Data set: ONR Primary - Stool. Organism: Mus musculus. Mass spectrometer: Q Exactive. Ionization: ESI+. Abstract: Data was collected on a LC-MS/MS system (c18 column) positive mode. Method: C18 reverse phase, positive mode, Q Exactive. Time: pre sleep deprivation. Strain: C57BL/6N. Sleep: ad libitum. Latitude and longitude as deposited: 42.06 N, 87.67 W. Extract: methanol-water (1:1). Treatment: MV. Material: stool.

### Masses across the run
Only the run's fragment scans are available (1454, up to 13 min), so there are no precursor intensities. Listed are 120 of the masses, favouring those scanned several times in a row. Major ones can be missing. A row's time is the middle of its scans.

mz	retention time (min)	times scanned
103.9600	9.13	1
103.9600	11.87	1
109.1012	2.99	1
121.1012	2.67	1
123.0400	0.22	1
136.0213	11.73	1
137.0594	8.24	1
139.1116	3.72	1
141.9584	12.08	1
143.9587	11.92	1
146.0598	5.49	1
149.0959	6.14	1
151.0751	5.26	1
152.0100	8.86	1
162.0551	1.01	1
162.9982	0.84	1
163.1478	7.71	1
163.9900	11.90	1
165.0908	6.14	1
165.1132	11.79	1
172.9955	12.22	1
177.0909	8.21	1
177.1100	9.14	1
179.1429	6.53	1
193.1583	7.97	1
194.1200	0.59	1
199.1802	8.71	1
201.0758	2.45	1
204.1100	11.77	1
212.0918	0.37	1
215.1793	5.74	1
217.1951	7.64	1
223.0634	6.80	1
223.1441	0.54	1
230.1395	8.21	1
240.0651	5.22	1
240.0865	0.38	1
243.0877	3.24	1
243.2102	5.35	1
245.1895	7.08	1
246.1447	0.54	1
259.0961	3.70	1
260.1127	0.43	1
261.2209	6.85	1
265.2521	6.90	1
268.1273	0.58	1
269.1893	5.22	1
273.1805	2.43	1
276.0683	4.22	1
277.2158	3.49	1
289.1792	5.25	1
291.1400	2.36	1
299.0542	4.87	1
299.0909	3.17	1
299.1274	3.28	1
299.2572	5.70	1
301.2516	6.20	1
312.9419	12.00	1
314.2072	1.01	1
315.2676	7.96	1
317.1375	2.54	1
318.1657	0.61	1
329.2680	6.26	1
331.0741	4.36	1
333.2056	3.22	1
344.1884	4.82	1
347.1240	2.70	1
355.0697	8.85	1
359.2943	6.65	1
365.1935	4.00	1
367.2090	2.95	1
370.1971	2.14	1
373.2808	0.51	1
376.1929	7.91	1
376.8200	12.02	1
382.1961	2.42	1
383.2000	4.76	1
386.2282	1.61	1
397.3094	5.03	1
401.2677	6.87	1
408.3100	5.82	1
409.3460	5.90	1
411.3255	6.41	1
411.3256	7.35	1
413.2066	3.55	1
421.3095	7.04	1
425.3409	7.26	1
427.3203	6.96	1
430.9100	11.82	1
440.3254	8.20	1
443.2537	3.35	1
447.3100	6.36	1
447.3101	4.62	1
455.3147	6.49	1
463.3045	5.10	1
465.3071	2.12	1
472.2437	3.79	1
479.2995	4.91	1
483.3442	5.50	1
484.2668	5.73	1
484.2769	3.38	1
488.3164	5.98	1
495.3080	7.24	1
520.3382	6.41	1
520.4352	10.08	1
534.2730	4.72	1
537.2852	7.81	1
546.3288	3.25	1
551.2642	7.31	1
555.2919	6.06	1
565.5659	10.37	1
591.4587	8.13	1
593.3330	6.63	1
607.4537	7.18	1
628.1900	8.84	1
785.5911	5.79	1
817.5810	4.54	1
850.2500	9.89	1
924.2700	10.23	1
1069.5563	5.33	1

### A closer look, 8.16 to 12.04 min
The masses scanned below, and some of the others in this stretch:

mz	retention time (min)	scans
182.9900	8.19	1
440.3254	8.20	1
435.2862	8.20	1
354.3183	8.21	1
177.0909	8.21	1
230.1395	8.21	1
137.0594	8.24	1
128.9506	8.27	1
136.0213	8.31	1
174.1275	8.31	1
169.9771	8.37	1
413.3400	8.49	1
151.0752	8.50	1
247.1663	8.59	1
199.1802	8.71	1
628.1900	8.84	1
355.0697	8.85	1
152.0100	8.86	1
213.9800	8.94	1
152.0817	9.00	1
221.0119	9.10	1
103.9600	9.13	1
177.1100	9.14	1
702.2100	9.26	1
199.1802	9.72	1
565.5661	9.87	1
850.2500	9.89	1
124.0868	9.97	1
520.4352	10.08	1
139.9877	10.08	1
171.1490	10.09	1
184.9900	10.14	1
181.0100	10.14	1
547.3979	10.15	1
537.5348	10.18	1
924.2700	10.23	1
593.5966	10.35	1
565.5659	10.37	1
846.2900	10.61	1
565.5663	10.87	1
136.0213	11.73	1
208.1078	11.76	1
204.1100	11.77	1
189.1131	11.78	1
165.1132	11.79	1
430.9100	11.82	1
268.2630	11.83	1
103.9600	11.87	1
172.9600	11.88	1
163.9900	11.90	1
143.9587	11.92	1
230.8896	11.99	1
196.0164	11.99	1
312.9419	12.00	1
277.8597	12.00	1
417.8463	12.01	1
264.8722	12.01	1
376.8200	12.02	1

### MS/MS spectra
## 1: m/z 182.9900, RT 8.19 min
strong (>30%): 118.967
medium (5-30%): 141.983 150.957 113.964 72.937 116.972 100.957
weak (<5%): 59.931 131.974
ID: Likely inorganic or metal-containing ion.

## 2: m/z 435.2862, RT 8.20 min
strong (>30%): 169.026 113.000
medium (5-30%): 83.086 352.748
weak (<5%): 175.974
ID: Ion C22H44O6P+, likely [M+H]+ of C22H43O6P; structure open. A better scan would help confirm this.
Possible structures for C22H43O6P [M+H]+ (probability): CCCCCCCCC=CCCCCCCC=COCC(O)COP(=O)(O)OC (in silico), p=0.12 | other, p=0.88
Peaks: m/z 83.086 C6H11+ | m/z 113.000 CH6O4P+ | m/z 169.026 C4H10O5P+

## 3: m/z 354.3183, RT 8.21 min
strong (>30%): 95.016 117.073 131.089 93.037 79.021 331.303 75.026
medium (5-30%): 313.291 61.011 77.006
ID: No confident match or formula.

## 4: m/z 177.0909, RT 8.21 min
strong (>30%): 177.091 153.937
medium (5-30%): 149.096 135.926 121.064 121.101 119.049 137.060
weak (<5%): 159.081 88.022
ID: Ion formula C11H13O2+; adduct and structure open.
Possible structures for C11H12O2 [M+H]+ (probability): 3-(4-methoxyphenyl)-2-methylprop-2-enal, COc1ccc(C=C(C)C=O)cc1, p=0.14 | other, p=0.86
Peaks: m/z 119.049 C8H7O+ | m/z 121.064 C8H9O+ | m/z 121.101 C9H13+ | m/z 137.060 C8H9O2+ | m/z 149.096 C10H13O+ | m/z 159.081 C11H11O+ | m/z 177.091 C11H13O2+ precursor

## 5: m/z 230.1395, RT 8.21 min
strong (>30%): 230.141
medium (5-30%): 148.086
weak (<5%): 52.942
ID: Ion C12H16N5+, likely [M+H]+ of C12H15N5; structure open. A better scan would help confirm this.
Possible structures for C12H15N5 [M+H]+ (probability): Cc1cc(Nc2nc(C)cc(C)n2)nc(C)n1 (in silico), p=0.05 | Cc1cc(C)nc(Nc2nc(C)cc(C)n2)n1, p=0.05 | Cc1cc(Nc2cc(C)nc(C)n2)nc(C)n1, p=0.04 | other, p=0.86
Peaks: m/z 148.086 C8H10N3+ | m/z 230.141 C12H16N5+ precursor

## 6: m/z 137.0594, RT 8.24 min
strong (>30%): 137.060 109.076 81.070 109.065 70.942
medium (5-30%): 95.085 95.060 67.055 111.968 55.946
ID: Ion formula C8H9O2+; adduct and structure open. A better scan would help confirm this.

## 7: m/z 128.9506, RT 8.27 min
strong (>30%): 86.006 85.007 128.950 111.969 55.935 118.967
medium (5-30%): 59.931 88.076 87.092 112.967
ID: Likely inorganic or metal-containing ion. A better scan would help confirm this.

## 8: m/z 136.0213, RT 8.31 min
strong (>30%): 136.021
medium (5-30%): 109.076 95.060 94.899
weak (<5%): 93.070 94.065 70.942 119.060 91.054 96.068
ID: Likely inorganic or metal-containing ion. A better scan would help confirm this.

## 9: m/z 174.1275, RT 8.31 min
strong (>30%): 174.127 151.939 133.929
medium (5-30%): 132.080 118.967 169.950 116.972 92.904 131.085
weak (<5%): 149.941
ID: Ion formula C12H16N+; adduct and structure open. A better scan would help confirm this.

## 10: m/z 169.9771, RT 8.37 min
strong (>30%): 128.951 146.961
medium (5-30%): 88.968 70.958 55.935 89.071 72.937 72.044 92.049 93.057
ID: Likely inorganic or metal-containing ion.

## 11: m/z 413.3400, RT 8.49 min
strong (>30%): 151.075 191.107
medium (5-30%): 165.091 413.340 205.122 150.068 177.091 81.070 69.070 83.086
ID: [M+H]+ of C28H44O2; a weak lead is CC(C)=CCCC(C)CCCC(C)=CCCC1(C)CCc2cc(O)c(C)c(C)c2O1 or something close to it. Likely class: Prenol lipids.
Possible structures for C28H44O2 [M+H]+ (probability): CC(C)=CCCC(C)CCCC(C)=CCCC1(C)CCc2cc(O)c(C)c(C)c2O1, p=0.20 | CC(=CCCC1(C)CCc2c(C)c(O)cc(C)c2O1)CCC=C(C)CCCC(C)C, p=0.20 | C=CC(C(C)CCC=C(C)CCCC(C)C)C1(C)CCc2c(C)c(O)cc(C)c2O1, p=0.03 | other, p=0.57
Peaks: m/z 69.070 C5H9+ | m/z 81.070 C6H9+ | m/z 83.086 C6H11+ | m/z 151.075 C9H11O2+ | m/z 165.091 C10H13O2+ | m/z 177.091 C11H13O2+ | m/z 191.107 C12H15O2+ | m/z 205.122 C13H17O2+ | m/z 413.340 C28H45O2+ precursor

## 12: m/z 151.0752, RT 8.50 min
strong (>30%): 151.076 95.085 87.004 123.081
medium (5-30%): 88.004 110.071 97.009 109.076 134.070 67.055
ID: Ion formula C9H11O2+; adduct and structure open.

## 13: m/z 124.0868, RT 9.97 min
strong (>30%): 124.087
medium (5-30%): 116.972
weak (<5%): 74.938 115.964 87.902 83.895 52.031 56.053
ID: Ion formula C6H10N3+; adduct and structure open. A better scan would help confirm this.

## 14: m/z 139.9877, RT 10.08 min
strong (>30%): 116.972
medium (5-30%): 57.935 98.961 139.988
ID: Likely inorganic or metal-containing ion.

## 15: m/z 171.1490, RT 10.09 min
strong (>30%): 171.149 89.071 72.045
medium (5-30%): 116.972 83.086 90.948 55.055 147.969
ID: [M+H]+ of C9H18N2O; best candidate, uncertain: 3-Cyclohexyl-1,1-dimethylurea, CN(C)C(=O)NC1CCCCC1.
Possible structures for C9H18N2O [M+H]+ (probability): 3-Cyclohexyl-1,1-dimethylurea, CN(C)C(=O)NC1CCCCC1, p=0.58 | other, p=0.42
Peaks: m/z 55.055 C4H7+ | m/z 72.045 C3H6NO+ | m/z 83.086 C6H11+ | m/z 89.071 C3H9N2O+ | m/z 171.149 C9H19N2O+ precursor

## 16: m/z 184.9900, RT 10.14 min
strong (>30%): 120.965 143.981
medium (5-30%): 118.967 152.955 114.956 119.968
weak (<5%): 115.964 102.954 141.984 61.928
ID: Likely inorganic or metal-containing ion.

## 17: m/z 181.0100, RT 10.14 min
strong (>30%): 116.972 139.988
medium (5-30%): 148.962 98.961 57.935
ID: Likely inorganic or metal-containing ion.

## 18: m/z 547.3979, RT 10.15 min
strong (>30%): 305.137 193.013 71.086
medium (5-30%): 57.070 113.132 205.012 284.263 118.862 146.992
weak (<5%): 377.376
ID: Ion C33H55O6+, likely [M+H]+ of C33H54O6; structure open. Likely class: Benzene and substituted derivatives.
Peaks: m/z 57.070 C4H9+ | m/z 71.086 C5H11+ | m/z 113.132 C8H17+ | m/z 146.992 C4H3O6+ | m/z 193.013 C9H5O5+ | m/z 305.137 C17H21O5+ | m/z 377.376 C26H49O+

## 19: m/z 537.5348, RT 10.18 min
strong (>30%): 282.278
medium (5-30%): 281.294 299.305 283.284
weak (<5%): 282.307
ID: [M+H]+ of C34H68N2O2; a weak lead is N-[2-(hexadecanoylamino)ethyl]hexadecanamide, CCCCCCCCCCCCCCCC(=O)NCCNC(=O)CCCCCCCCCCCCCCC or something close to it.
Peaks: m/z 281.294 C18H37N2+ | m/z 282.278 C18H36NO+ | m/z 299.305 C18H39N2O+

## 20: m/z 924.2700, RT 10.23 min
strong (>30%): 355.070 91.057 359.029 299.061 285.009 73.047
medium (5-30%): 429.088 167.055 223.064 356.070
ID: Likely siloxane background ion.

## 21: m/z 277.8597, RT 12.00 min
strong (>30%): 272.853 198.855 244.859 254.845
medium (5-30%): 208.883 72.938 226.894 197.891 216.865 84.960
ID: Likely inorganic or metal-containing ion.

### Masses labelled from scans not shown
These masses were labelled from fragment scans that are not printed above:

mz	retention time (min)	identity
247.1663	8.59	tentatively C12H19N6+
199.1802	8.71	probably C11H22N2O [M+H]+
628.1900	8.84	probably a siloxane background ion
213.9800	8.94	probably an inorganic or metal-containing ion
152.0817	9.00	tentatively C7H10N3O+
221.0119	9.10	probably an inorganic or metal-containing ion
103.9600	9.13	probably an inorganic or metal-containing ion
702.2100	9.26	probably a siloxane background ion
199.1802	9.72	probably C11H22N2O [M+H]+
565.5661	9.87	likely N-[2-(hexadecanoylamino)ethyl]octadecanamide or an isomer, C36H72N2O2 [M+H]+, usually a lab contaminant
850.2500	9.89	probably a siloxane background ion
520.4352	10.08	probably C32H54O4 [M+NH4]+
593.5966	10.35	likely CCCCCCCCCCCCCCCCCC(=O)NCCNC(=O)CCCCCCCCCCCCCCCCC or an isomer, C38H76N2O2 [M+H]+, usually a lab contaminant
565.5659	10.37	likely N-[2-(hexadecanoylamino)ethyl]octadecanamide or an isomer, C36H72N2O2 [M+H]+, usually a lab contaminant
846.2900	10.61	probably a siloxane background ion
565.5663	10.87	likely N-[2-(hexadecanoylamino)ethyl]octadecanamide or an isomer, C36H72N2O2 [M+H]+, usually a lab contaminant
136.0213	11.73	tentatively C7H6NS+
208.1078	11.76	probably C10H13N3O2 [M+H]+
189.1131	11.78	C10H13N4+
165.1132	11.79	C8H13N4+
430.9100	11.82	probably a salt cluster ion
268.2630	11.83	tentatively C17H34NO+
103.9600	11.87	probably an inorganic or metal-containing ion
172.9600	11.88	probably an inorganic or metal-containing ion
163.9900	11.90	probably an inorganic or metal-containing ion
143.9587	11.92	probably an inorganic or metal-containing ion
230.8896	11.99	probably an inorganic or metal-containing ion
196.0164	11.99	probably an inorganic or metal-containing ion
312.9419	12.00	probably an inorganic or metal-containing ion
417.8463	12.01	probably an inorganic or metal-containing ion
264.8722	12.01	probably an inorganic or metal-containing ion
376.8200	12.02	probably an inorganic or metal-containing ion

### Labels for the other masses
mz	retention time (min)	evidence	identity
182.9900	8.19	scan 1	probably an inorganic or metal-containing ion
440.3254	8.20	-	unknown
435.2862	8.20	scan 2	probably C22H43O6P [M+H]+
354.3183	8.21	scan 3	unknown
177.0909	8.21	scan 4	C11H13O2+
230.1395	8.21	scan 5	probably C12H15N5 [M+H]+
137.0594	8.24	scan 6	probably C8H9O2+
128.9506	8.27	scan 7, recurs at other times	probably an inorganic or metal-containing ion (perhaps background, or a peak's tail)
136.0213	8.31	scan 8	probably an inorganic or metal-containing ion
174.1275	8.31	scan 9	probably C12H16N+
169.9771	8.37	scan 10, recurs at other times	probably an inorganic or metal-containing ion (perhaps background, or a peak's tail)
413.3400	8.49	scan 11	tentatively CC(C)=CCCC(C)CCCC(C)=CCCC1(C)CCc2cc(O)c(C)c(C)c2O1 or an isomer, C28H44O2 [M+H]+
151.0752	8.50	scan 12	probably C9H11O2+
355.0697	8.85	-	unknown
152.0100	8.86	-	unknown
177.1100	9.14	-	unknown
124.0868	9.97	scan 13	probably C6H10N3+
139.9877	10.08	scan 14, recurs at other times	probably an inorganic or metal-containing ion (perhaps background, or a peak's tail)
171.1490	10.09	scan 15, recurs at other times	tentatively 3-Cyclohexyl-1,1-dimethylurea, C9H18N2O [M+H]+ (perhaps background, or a peak's tail)
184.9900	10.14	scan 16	probably an inorganic or metal-containing ion
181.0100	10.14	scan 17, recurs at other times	probably an inorganic or metal-containing ion (perhaps background, or a peak's tail)
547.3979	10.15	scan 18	probably C33H54O6 [M+H]+
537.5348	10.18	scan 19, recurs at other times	tentatively N-[2-(hexadecanoylamino)ethyl]hexadecanamide or an isomer, C34H68N2O2 [M+H]+, usually a lab contaminant (perhaps background, or a peak's tail)
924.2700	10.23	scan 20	probably a siloxane background ion
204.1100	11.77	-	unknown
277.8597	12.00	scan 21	probably an inorganic or metal-containing ion